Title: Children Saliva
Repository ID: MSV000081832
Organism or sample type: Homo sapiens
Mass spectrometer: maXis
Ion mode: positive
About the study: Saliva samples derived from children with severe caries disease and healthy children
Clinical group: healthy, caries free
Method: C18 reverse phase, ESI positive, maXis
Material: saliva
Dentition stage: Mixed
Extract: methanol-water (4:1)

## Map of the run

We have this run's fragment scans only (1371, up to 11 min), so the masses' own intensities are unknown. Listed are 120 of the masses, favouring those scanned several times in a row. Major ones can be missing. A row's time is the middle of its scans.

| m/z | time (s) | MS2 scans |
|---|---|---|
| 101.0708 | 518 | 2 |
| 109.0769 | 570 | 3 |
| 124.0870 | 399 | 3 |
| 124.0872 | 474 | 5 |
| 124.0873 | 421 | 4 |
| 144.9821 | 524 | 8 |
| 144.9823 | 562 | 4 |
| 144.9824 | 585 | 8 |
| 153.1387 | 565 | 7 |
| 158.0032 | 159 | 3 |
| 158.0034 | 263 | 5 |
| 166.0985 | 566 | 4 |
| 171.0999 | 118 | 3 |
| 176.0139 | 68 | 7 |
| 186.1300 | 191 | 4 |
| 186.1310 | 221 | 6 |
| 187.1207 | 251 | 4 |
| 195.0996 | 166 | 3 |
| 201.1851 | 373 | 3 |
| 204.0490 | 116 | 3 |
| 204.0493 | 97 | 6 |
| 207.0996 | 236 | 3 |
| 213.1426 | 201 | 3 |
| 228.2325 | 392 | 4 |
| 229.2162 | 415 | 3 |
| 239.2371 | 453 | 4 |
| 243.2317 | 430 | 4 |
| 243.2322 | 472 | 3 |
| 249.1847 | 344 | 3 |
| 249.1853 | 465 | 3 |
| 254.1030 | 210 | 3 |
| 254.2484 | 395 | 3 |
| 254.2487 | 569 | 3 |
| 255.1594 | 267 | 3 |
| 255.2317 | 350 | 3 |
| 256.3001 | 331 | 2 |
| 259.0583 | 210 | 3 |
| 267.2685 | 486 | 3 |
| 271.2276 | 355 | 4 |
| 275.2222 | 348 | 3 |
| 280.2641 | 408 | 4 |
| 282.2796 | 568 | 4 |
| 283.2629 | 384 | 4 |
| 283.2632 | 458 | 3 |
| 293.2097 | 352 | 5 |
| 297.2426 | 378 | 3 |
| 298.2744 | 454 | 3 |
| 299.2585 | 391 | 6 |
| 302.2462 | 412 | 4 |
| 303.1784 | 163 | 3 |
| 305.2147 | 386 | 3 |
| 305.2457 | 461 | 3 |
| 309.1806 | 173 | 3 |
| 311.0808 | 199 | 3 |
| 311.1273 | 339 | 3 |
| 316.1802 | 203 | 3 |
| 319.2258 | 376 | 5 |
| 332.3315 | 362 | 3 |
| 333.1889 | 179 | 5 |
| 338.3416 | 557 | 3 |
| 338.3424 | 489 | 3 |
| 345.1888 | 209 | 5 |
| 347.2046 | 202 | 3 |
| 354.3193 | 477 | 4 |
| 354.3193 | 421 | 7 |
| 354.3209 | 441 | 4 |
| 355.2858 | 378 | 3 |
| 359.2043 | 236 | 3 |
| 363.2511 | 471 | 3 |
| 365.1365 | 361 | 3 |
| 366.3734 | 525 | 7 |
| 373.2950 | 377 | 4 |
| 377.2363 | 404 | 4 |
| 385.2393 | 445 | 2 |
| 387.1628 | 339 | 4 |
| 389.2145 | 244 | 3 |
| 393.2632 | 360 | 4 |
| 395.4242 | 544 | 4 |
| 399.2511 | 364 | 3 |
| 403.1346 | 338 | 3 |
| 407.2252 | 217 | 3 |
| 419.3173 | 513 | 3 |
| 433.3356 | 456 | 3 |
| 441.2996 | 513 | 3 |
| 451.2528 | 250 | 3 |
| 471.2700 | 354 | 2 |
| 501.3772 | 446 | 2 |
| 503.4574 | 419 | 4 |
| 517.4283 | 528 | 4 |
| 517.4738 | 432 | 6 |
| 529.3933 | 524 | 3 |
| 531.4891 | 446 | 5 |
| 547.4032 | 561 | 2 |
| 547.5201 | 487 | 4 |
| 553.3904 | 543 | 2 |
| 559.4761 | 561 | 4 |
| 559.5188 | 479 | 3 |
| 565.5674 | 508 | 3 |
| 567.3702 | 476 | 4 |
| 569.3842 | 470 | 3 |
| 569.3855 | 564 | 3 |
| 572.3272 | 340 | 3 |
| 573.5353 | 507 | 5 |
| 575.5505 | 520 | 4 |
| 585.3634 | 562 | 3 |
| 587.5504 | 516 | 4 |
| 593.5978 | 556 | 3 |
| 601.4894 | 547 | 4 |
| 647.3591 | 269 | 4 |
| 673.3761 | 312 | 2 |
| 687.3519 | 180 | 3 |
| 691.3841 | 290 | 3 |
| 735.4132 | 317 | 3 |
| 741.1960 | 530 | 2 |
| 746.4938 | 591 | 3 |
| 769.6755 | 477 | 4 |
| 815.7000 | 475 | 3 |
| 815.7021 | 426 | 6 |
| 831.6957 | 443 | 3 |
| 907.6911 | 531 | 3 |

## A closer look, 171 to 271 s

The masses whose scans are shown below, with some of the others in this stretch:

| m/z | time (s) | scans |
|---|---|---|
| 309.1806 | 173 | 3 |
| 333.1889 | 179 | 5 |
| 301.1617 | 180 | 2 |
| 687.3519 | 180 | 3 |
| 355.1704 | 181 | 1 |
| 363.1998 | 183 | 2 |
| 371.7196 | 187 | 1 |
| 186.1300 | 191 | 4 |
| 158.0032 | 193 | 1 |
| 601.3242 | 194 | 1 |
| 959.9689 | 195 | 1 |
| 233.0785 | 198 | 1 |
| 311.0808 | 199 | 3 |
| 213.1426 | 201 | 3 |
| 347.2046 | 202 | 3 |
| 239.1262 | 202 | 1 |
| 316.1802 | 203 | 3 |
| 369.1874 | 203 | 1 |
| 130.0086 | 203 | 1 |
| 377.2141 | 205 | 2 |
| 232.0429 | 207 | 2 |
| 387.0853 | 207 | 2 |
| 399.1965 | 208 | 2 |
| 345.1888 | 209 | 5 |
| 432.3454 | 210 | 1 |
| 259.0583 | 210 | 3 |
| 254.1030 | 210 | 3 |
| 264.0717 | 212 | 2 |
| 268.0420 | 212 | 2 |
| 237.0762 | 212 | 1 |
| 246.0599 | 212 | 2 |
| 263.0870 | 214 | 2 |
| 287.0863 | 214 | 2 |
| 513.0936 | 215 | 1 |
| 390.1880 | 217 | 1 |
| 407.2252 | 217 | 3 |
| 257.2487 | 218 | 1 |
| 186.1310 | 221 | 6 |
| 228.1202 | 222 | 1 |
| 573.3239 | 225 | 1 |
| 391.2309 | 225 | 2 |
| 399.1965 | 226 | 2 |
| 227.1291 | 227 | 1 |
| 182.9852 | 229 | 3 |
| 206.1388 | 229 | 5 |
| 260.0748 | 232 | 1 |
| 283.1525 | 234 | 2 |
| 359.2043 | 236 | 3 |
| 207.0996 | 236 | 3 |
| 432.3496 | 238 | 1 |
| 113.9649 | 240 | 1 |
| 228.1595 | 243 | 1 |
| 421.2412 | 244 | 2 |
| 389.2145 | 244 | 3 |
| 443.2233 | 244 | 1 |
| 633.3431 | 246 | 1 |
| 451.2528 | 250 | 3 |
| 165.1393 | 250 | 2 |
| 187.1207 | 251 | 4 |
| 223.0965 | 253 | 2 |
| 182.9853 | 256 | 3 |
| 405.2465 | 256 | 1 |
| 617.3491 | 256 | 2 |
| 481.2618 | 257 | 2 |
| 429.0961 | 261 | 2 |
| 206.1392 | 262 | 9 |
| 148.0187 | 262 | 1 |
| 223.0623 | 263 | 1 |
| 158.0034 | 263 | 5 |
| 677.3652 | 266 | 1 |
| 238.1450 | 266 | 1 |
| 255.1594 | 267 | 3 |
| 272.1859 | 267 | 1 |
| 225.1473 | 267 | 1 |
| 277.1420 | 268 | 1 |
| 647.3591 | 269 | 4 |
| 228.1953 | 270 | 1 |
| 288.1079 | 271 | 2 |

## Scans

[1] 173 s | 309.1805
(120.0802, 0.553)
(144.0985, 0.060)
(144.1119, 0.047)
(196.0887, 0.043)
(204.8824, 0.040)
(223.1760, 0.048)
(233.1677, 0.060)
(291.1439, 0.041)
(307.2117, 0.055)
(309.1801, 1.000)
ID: [M+H]+ of C16H24N2O4; a weak lead is Bestatin, CC(C)CC(NC(=O)C(O)C(N)Cc1ccccc1)C(=O)O or something close to it.
Chance of each structure for C16H24N2O4 [M+H]+: Bestatin, CC(C)CC(NC(=O)C(O)C(N)Cc1ccccc1)C(=O)O 44%; other 56%
Fragment ions: 309.1801: precursor; 120.0802: C8H10N+ (C8H15NO4 lost)

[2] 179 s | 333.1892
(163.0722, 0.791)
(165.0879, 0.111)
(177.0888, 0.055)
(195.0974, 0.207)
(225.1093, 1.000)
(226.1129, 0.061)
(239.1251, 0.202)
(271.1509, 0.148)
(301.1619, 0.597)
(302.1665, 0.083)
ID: Likely formula C12H24N6O5 ([M+H]+, ion C12H25N6O5+).
Chance of each structure for C12H24N6O5 [M+H]+: COCN(COC)c1nc(NCO)nc(N(COC)COC)n1 47%; COCNc1nc(N(CO)COC)nc(N(COC)COC)n1 30%; other 23%
Fragment ions: 301.1619: C11H21N6O4+ (CH4O lost); 271.1509: C10H19N6O3+ (C2H6O2 lost); 239.1251: C9H15N6O2+; 225.1093: C10H15N3O3+•; 195.0974: C6H15N2O5+ (C6H10N4 lost); 177.0888: C7H9N6+

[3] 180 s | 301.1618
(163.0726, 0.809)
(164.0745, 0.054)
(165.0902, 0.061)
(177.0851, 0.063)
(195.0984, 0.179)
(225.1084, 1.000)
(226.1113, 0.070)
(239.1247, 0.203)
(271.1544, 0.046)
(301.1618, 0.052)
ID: Likely formula C11H20N6O4 ([M+H]+, ion C11H21N6O4+).
Chance of each structure: COCNc1nc(N(CO)COC)nc(N(CO)COC)n1 as [M+H-H2O]+ 18%; COCNc1nc(NC(C)=O)nc(N(COC)COC)n1 as [M+H]+ 7%; COCN(CO)c1nc(NCO)nc(N(COC)COC)n1 as [M+H-H2O]+ 6%; COCNc1nc(N(C)COC)nc(N(C=O)COC)n1 as [M+H]+ 4%; other 65%
Fragment ions: 301.1618: precursor; 239.1247: C9H15N6O2+ (C2H6O2 lost); 225.1084: C8H13N6O2+ (C3H8O2 lost); 195.0984: C7H11N6O+ (C4H10O3 lost); 163.0726: C6H7N6+

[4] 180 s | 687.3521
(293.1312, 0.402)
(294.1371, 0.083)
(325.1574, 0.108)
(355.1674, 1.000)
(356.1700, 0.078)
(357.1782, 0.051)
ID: Appears at about the same time as scan 2, and together they fit one molecule, C12H24N6O5, as [M+H]+ there and [2M+Na]+ here. So this ion is probably C24H48N12NaO10+.

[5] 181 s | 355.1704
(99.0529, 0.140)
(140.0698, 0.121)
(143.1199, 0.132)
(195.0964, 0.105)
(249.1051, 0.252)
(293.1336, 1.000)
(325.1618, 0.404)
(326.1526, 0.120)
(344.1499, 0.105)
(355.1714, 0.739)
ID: Comes out with scan 2, and the two masses fit one molecule, C12H24N6O5, as [M+H]+ there and [M+Na]+ here. [M+Na]+ of C12H24N6O5; a weak lead is COCNc1nc(N(CO)COC)nc(N(COC)COC)n1 or something close to it. Another ion of the same compound would help confirm this.
Fragment ions: 355.1714: precursor; 249.1051: C8H14N6NaO2+ (C4H10O3 lost); 140.0698: C7H10NO2+; 99.0529: C2H8N2NaO+

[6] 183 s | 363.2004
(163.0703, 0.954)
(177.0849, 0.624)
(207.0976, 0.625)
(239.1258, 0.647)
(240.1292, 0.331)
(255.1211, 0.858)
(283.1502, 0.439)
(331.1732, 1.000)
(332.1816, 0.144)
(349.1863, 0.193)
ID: Likely formula C13H26N6O6 ([M+H]+, ion C13H27N6O6+).
Chance of each structure for C13H26N6O6 [M+H]+: COCN(CO)c1nc(N(CO)COC)nc(N(COC)COC)n1 46%; COCN(COC)c1nc(N(CO)CO)nc(N(COC)COC)n1 8%; COCN(CO)c1nc(N(COC)COC)nc(N(CO)C(C)O)n1 4%; other 42%
Fragment ions: 332.1816: C12H24N6O5+•; 331.1732: C12H23N6O5+ (CH4O lost); 283.1502: C11H19N6O3+; 255.1211: C11H17N3O4+•; 240.1292: C6H18N5O5+ (C7H9NO lost); 239.1258: C11H17N3O3+•; 207.0976: C7H15N2O5+ (C6H12N4O lost); 163.0703: C5H11N2O4+

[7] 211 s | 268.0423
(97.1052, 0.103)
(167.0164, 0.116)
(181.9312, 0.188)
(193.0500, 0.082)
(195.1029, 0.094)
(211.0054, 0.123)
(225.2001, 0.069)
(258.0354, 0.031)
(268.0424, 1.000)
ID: Ion formula C10H12FNNaO3S+; adduct and structure open. Another ion of the same compound would help confirm this.

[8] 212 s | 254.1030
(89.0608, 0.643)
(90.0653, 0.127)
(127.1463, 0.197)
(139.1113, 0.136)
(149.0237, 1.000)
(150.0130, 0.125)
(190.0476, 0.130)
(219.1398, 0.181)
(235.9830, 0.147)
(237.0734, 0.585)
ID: Best ion formula, uncertain: C12H16NO5+. A better scan would help confirm this.

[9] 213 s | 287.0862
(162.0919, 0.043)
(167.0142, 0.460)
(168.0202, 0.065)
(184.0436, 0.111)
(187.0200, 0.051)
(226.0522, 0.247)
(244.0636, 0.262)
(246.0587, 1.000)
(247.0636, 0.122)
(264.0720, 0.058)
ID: Ion formula C12H16FN2O3S+; adduct and structure open. Another ion of the same compound would help confirm this.
Fragment ions: 246.0587: C10H13FNO3S+ (C2H3N lost); 226.0522: C10H12NO3S+ (C2H4FN lost); 187.0200: C11H7OS+; 167.0142: C8H4FO3+ (C4H12N2S lost)

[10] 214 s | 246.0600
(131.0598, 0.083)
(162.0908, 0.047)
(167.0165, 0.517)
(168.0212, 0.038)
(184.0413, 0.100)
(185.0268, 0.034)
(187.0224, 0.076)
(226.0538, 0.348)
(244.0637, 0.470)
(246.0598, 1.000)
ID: Likely 4-(2-acetamidoethyl)benzenesulfonyl fluoride, CC(=O)NCCc1ccc(S(=O)(=O)F)cc1 (C10H12FNO3S, [M+H]+). Likely class: Benzene and substituted derivatives.
Chance of each structure for C10H12FNO3S [M+H]+: 4-(2-acetamidoethyl)benzenesulfonyl fluoride, CC(=O)NCCc1ccc(S(=O)(=O)F)cc1 72%; other 28%
Fragment ions: 246.0598: precursor; 226.0538: C10H12NO3S+ (HF lost); 187.0224: C8H8FO2S+ from *CCc1ccc(S(=O)(=O)F)cc1; 185.0268: C8H9O3S+ (C2H4FN lost); 162.0908: C10H12NO+ from *c1ccc(CCNC(C)=O)cc1

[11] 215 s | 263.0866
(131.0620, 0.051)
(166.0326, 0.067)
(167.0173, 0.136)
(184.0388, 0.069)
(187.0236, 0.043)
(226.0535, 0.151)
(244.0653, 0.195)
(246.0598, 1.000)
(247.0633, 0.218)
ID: Comes out with scan 10, and the two masses fit one molecule, C10H12FNO3S, as [M+H]+ there and [M+NH4]+ here. Likely 4-(2-acetamidoethyl)benzenesulfonyl fluoride, CC(=O)NCCc1ccc(S(=O)(=O)F)cc1 (C10H12FNO3S, [M+NH4]+).
Chance of each structure for C10H12FNO3S [M+NH4]+: 4-(2-acetamidoethyl)benzenesulfonyl fluoride, CC(=O)NCCc1ccc(S(=O)(=O)F)cc1 73%; other 27%
Fragment ions: 246.0598: C10H13FNO3S+ (NH3 lost); 167.0173: C5H8FO3S+ (C5H8N2 lost); 131.0620: C5H8FN2O+ (C5H8O2S lost)

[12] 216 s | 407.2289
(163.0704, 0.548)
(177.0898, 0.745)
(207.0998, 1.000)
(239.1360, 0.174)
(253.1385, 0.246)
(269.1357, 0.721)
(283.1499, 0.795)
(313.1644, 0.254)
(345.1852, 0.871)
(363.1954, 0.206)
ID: Best ion formula, uncertain: C15H31N6O7+.
Chance of each structure for C15H30N6O7 [M+H]+: COCOCN(COC)c1nc(N(CO)COC)nc(N(COC)COC)n1 26%; other 74%
Fragment ions: 313.1644: C14H23N3O5+•; 283.1499: C10H23N2O7+ (C5H8N4 lost); 269.1357: C9H21N2O7+ (C6H10N4 lost); 253.1385: C9H21N2O6+ (C6H10N4O lost); 163.0704: C5H11N2O4+

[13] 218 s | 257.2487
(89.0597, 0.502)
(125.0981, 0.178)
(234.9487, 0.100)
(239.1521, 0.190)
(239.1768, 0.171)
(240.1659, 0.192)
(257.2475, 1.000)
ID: Best ion formula, uncertain: C16H33O2+.

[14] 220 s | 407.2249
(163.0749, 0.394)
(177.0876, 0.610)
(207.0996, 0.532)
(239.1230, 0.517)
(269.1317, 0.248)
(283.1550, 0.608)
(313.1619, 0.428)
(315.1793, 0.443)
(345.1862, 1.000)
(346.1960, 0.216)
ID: Best ion formula, uncertain: C15H31N6O7+.
Chance of each structure for C15H30N6O7 [M+H]+: COCOCN(COC)c1nc(N(CO)COC)nc(N(COC)COC)n1 26%; other 74%
Fragment ions: 345.1862: C13H25N6O5+ (C2H6O2 lost); 313.1619: C12H21N6O4+; 239.1230: C8H19N2O6+ (C7H12N4O lost); 207.0996: C8H11N6O+; 163.0749: C10H11O2+

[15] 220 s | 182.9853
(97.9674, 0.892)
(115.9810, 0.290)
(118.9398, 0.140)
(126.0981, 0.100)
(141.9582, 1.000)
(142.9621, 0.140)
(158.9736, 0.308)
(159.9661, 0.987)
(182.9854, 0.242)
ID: Reads as inorganic or metal-containing ion.

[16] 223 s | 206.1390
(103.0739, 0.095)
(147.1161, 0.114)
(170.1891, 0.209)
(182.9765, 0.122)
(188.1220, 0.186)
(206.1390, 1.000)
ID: Best ion formula, uncertain: C9H20NO4+. A better scan would help confirm this.

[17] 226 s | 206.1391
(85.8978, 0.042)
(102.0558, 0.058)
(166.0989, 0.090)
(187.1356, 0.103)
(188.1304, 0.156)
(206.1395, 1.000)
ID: Likely formula C9H19NO4 ([M+H]+, ion C9H20NO4+).

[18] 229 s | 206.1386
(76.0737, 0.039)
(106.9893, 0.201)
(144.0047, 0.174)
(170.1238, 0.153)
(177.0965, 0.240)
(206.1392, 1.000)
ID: Best ion formula, uncertain: C9H20NO4+. A better scan would help confirm this.

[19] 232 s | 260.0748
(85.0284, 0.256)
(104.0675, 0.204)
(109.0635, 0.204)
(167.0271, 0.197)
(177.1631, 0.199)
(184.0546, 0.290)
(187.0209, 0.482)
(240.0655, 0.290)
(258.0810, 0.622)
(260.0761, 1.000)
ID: By mass alone: 85.0284 C4H5O2+.

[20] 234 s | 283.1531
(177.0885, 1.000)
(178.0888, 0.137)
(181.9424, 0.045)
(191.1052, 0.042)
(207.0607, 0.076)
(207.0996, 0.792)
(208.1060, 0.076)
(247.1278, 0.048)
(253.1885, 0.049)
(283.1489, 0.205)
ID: Best ion formula, uncertain: C11H19N6O3+. May be an in-source fragment.
Fragment ions: 283.1489: precursor; 207.0996: C8H11N6O+ (C3H8O2 lost); 177.0885: C7H9N6+ (C4H10O3 lost)

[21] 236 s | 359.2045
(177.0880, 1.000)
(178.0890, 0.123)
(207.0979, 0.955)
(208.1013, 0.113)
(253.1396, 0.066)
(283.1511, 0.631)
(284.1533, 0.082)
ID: Ion formula C14H27N6O5+; adduct and structure open. Likely class: Organonitrogen compounds.
Fragment ions: 283.1511: C11H19N6O3+ (C3H8O2 lost); 253.1396: C10H17N6O2+ (C4H10O3 lost); 207.0979: C7H15N2O5+ (C7H12N4 lost)

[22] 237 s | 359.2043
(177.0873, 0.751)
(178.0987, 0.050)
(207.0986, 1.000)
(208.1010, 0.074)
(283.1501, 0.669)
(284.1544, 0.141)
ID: Ion formula C14H27N6O5+; adduct and structure open. Likely class: Organonitrogen compounds.
Fragment ions: 283.1501: C11H19N6O3+ (C3H8O2 lost); 207.0986: C7H15N2O5+ (C7H12N4 lost)

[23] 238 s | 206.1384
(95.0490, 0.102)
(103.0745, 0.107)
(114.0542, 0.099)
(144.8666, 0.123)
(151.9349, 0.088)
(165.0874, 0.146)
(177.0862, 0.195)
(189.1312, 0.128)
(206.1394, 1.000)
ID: Best ion formula, uncertain: C9H20NO4+. A better scan would help confirm this.

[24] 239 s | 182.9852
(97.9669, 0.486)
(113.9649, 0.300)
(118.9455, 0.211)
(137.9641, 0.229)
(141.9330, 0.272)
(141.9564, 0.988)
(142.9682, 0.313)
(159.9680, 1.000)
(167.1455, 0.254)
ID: Reads as inorganic or metal-containing ion.

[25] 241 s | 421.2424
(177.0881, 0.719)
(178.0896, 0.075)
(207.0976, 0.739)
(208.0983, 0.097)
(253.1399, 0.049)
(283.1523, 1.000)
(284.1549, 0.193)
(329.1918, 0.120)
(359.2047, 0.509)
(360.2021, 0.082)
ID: Likely COCOCN(COC)c1nc(N(COC)COC)nc(N(COC)COC)n1 (C16H32N6O7, [M+H]+). Likely class: Organonitrogen compounds.
Chance of each structure for C16H32N6O7 [M+H]+: COCOCN(COC)c1nc(N(COC)COC)nc(N(COC)COC)n1 73%; other 27%
Fragment ions: 359.2047: C14H27N6O5+ from *CN(COC)c1nc(N(COC)COC)nc(N(COC)COC)n1; 329.1918: C13H25N6O4+ (C3H8O3 lost); 253.1399: C9H21N2O6+ (C7H12N4O lost); 177.0881: C7H9N6+

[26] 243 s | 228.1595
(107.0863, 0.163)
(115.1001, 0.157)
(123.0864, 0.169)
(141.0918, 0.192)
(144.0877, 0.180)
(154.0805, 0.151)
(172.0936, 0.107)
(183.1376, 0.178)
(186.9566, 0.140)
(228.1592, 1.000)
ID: Best ion formula, uncertain: C12H22NO3+.

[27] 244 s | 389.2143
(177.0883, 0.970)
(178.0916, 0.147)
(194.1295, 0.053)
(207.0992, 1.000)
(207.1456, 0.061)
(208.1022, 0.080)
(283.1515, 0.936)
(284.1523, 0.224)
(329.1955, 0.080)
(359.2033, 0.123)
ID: Likely formula C15H28N6O6 ([M+H]+, ion C15H29N6O6+).
Chance of each structure for C15H28N6O6 [M+H]+: COCN(COC)c1nc(N(COC)COC)nc(N2COC(C)OC2)n1 9%; COCN(CC=O)c1nc(N(COC)COC)nc(N(COC)COC)n1 6%; other 85%
Fragment ions: 359.2033: C14H27N6O5+ (CH2O lost); 283.1515: C11H19N6O3+ (C4H10O3 lost); 207.1456: C7H19N4O3+ (C8H10N2O3 lost); 207.0992: C8H11N6O+; 194.1295: C10H16N3O+ (C5H13N3O5 lost); 177.0883: C7H9N6+

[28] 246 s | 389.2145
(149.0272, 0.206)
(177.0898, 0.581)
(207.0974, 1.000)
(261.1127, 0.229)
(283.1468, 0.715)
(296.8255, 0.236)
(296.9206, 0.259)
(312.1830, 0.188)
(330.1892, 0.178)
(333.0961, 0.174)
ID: Best ion formula, uncertain: C15H29N6O6+. A better scan would help confirm this.
Fragment ions: 330.1892: C14H26N4O5+•

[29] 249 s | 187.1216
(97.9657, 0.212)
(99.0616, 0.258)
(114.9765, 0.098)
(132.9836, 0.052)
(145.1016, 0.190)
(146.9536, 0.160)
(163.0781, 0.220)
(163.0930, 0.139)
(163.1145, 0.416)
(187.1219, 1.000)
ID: Ion formula C10H16N2Na+; adduct and structure open. Another ion of the same compound would help confirm this.

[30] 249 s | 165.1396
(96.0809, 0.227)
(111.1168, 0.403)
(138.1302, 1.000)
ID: Likely formula C10H16N2 ([M+H]+, ion C10H17N2+). Much of the strong signal is not assigned to this ion.

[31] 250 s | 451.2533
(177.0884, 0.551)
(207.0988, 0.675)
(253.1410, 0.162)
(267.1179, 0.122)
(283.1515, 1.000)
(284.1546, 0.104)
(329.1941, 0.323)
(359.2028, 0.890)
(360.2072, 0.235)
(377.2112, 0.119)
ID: Best ion formula, uncertain: C17H35N6O8+.
Chance of each structure for C17H34N6O8 [M+H]+: COCOCN(COC)c1nc(N(COC)COC)nc(N(COC)COCOC)n1 17%; other 83%
Fragment ions: 359.2028: C14H27N6O5+ (C3H8O3 lost); 329.1941: C13H25N6O4+ (C4H10O4 lost); 283.1515: C10H23N2O7+ (C7H12N4O lost); 267.1179: C9H19N2O7+ (C8H16N4O lost); 253.1410: C12H19N3O3+•; 177.0884: C7H9N6+

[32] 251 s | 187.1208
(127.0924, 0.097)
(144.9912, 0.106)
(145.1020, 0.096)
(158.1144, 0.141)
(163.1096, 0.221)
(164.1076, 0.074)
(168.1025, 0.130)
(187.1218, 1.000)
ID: Appears at about the same time as scan 30, and together they fit one molecule, C10H16N2, as [M+H]+ there and [M+Na]+ here. That would make the ion C10H16N2Na+.

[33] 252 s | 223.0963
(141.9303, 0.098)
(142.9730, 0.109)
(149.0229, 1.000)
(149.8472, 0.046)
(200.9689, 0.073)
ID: [M+H]+ of C12H14O4; best candidate, uncertain: Diethyl phthalate, CCOC(=O)c1ccccc1C(=O)OCC.
Chance of each structure for C12H14O4 [M+H]+: Diethyl phthalate, CCOC(=O)c1ccccc1C(=O)OCC 56%; Monobutyl phthalate, CCCCOC(=O)c1ccccc1C(=O)O 15%; other 29%
Fragment ions: 149.0229: C8H5O3+ (C4H10O lost)

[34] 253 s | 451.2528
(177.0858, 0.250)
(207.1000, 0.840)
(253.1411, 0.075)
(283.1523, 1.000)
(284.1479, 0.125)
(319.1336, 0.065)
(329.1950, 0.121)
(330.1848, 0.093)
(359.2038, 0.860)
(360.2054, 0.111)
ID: Best ion formula, uncertain: C17H35N6O8+.
Chance of each structure for C17H34N6O8 [M+H]+: COCOCN(COC)c1nc(N(COC)COC)nc(N(COC)COCOC)n1 16%; other 84%
Fragment ions: 359.2038: C14H27N6O5+ (C3H8O3 lost); 319.1336: C10H19N6O6+ (C7H16O2 lost); 284.1479: C14H22NO5+ (C3H13N5O3 lost)

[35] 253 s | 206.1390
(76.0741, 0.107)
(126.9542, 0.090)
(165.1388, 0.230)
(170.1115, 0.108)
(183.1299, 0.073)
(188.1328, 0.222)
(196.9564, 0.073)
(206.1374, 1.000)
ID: Ion formula C9H20NO4+; adduct and structure open.

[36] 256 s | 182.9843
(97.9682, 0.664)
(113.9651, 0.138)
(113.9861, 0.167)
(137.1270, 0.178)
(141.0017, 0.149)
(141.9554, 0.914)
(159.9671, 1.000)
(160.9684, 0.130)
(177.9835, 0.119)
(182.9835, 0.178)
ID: Reads as inorganic or metal-containing ion.

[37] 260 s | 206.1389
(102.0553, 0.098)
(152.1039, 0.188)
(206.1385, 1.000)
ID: Ion formula C9H20NO4+; adduct and structure open. A better scan would help confirm this.

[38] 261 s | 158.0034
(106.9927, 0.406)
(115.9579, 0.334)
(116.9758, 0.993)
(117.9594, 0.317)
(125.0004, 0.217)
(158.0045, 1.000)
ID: Reads as inorganic or metal-containing ion. A better scan would help confirm this.

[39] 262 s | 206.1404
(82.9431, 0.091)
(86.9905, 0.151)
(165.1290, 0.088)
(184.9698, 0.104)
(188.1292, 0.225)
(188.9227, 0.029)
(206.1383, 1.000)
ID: Ion formula C9H20NO4+; adduct and structure open. A better scan would help confirm this.

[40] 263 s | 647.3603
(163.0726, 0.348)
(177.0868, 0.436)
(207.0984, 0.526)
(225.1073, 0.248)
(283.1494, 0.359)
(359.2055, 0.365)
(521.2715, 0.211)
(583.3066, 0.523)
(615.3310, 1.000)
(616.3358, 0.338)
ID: [M+H]+ of C24H46N12O9; best candidate, uncertain: COCN(COC)c1nc(NCOCNc2nc(N(COC)COC)nc(N(COC)COC)n2)nc(N(COC)COC)n1. A better scan would help confirm this.
Chance of each structure for C24H46N12O9 [M+H]+: COCN(COC)c1nc(NCOCNc2nc(N(COC)COC)nc(N(COC)COC)n2)nc(N(COC)COC)n1 51%; other 49%
Fragment ions: 615.3310: C23H43N12O8+ (CH4O lost); 583.3066: C22H39N12O7+; 521.2715: C22H35N9O6+•; 225.1073: C7H17N2O6+; 177.0868: C6H13N2O4+; 163.0726: C6H7N6+

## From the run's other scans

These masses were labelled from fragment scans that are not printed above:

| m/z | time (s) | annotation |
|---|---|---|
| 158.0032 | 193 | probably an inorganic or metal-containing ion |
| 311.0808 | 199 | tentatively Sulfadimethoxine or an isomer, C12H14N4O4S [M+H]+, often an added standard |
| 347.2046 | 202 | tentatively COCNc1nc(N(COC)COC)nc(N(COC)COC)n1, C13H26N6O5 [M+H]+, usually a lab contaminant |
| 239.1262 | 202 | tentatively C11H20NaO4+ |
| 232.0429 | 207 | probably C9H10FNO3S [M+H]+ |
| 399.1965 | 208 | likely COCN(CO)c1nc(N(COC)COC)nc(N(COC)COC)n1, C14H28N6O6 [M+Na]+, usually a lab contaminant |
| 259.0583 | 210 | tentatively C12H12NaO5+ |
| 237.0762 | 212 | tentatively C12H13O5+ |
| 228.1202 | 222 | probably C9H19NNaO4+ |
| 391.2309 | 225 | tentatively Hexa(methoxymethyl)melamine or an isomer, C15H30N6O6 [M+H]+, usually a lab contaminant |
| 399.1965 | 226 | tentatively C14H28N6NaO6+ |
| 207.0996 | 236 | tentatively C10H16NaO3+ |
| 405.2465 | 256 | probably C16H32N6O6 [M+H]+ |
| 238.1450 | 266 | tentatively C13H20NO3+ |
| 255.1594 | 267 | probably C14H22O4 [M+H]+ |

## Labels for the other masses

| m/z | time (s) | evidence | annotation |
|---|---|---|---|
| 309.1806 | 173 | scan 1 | tentatively Bestatin or an isomer, C16H24N2O4 [M+H]+ |
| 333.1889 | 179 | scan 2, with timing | probably [M+H]+ of the molecule that gives 355.1704 (tentatively COCNc1nc(N(CO)COC)nc(N(COC)COC)n1 or an isomer), usually a lab contaminant |
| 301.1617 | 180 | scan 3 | probably C11H20N6O4 [M+H]+ |
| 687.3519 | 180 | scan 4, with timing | probably [2M+Na]+ of the molecule that gives 355.1704 (tentatively COCNc1nc(N(CO)COC)nc(N(COC)COC)n1 or an isomer), usually a lab contaminant |
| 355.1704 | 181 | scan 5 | tentatively COCNc1nc(N(CO)COC)nc(N(COC)COC)n1 or an isomer, C12H24N6O5 [M+Na]+, usually a lab contaminant |
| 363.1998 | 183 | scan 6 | probably C13H26N6O6 [M+H]+ |
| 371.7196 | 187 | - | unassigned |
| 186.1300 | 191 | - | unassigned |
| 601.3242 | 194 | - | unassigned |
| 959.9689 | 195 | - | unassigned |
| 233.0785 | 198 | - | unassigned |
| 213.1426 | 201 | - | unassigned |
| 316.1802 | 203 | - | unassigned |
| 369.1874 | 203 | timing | probably [M+Na]+ of the molecule that gives 347.2046 (tentatively COCNc1nc(N(COC)COC)nc(N(COC)COC)n1), usually a lab contaminant |
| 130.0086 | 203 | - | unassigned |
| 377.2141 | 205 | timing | probably [M+H]+ of the molecule that gives 399.1965 (likely COCN(CO)c1nc(N(COC)COC)nc(N(COC)COC)n1), usually a lab contaminant |
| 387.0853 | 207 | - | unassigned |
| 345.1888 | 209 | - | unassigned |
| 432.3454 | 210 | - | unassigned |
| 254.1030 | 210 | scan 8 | tentatively C12H16NO5+ |
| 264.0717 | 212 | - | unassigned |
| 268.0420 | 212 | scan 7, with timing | probably [M+Na]+ of the molecule that gives 246.0599 (likely 4-(2-acetamidoethyl)benzenesulfonyl fluoride) |
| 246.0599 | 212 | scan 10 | likely 4-(2-acetamidoethyl)benzenesulfonyl fluoride, C10H12FNO3S [M+H]+ |
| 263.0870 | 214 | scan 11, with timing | probably [M+NH4]+ of the molecule that gives 246.0599 (likely 4-(2-acetamidoethyl)benzenesulfonyl fluoride) |
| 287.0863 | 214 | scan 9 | probably C12H16FN2O3S+ |
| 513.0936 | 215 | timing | probably [2M+Na]+ of the molecule that gives 246.0599 (likely 4-(2-acetamidoethyl)benzenesulfonyl fluoride) |
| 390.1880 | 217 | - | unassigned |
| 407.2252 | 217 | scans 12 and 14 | tentatively C15H31N6O7+ |
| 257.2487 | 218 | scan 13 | tentatively C16H33O2+ |
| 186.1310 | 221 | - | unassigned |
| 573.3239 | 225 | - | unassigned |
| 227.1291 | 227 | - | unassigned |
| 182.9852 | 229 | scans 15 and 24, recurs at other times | probably an inorganic or metal-containing ion (perhaps background, or a peak's tail) |
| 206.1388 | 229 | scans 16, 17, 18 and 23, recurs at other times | probably C9H19NO4 [M+H]+ (perhaps background, or a peak's tail) |
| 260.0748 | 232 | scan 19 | unassigned |
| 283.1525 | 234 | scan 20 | tentatively C11H19N6O3+ |
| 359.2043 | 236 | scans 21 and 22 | C14H27N6O5+ |
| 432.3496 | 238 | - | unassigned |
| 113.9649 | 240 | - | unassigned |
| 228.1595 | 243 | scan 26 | tentatively C12H22NO3+ |
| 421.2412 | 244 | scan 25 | likely COCOCN(COC)c1nc(N(COC)COC)nc(N(COC)COC)n1, C16H32N6O7 [M+H]+, usually a lab contaminant |
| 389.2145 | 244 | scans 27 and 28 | probably C15H28N6O6 [M+H]+ |
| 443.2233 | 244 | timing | probably [M+Na]+ of the molecule that gives 421.2412 (likely COCOCN(COC)c1nc(N(COC)COC)nc(N(COC)COC)n1), usually a lab contaminant |
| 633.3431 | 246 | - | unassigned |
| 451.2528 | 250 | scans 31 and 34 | tentatively C17H35N6O8+ |
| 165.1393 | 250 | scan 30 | probably C10H16N2 [M+H]+ (the spectrum may be mixed) |
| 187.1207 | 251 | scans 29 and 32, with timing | probably [M+Na]+ of the molecule that gives 165.1393 (C10H16N2) |
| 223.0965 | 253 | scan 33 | tentatively Diethyl phthalate, C12H14O4 [M+H]+, usually a lab contaminant |
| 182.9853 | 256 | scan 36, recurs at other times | probably an inorganic or metal-containing ion (perhaps background, or a peak's tail) |
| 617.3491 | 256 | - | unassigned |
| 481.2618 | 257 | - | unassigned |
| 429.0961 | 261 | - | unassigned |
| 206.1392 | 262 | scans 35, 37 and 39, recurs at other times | probably C9H20NO4+ (perhaps background, or a peak's tail) |
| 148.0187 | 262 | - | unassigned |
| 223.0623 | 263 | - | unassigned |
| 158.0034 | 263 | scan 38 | probably an inorganic or metal-containing ion |
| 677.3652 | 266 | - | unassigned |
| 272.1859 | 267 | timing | probably [M+NH4]+ of the molecule that gives 255.1594 (C14H22O4) |
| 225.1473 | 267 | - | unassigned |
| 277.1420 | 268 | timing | probably [M+Na]+ of the molecule that gives 255.1594 (C14H22O4) |
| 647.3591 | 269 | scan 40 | tentatively COCN(COC)c1nc(NCOCNc2nc(N(COC)COC)nc(N(COC)COC)n2)nc(N(COC)COC)n1, C24H46N12O9 [M+H]+, usually a lab contaminant |
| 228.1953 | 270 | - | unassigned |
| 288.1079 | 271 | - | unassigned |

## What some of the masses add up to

- At 181 s, 3 masses probably come from one molecule, tentatively COCNc1nc(N(CO)COC)nc(N(COC)COC)n1 or an isomer (C12H24N6O5), usually a lab contaminant: 355.1704 [M+Na]+, 333.1889 [M+H]+ and 687.3519 [2M+Na]+.
- At 202 s, 2 masses probably come from one molecule, tentatively COCNc1nc(N(COC)COC)nc(N(COC)COC)n1 (C13H26N6O5), usually a lab contaminant: 347.2046 [M+H]+ and 369.1874 [M+Na]+.
- At 208 s, 2 masses probably come from one molecule, likely COCN(CO)c1nc(N(COC)COC)nc(N(COC)COC)n1 (C14H28N6O6), usually a lab contaminant: 399.1965 [M+Na]+ and 377.2141 [M+H]+.
- At 212 s, 4 masses probably come from one molecule, likely 4-(2-acetamidoethyl)benzenesulfonyl fluoride (C10H12FNO3S): 246.0599 [M+H]+, 268.0420 [M+Na]+, 263.0870 [M+NH4]+ and 513.0936 [2M+Na]+.
- At 244 s, 2 masses probably come from one molecule, likely COCOCN(COC)c1nc(N(COC)COC)nc(N(COC)COC)n1 (C16H32N6O7), usually a lab contaminant: 421.2412 [M+H]+ and 443.2233 [M+Na]+.
- At 250 s, 2 masses probably come from one molecule, C10H16N2: 165.1393 [M+H]+ and 187.1207 [M+Na]+.
- At 267 s, 3 masses probably come from one molecule, C14H22O4: 255.1594 [M+H]+, 277.1420 [M+Na]+ and 272.1859 [M+NH4]+.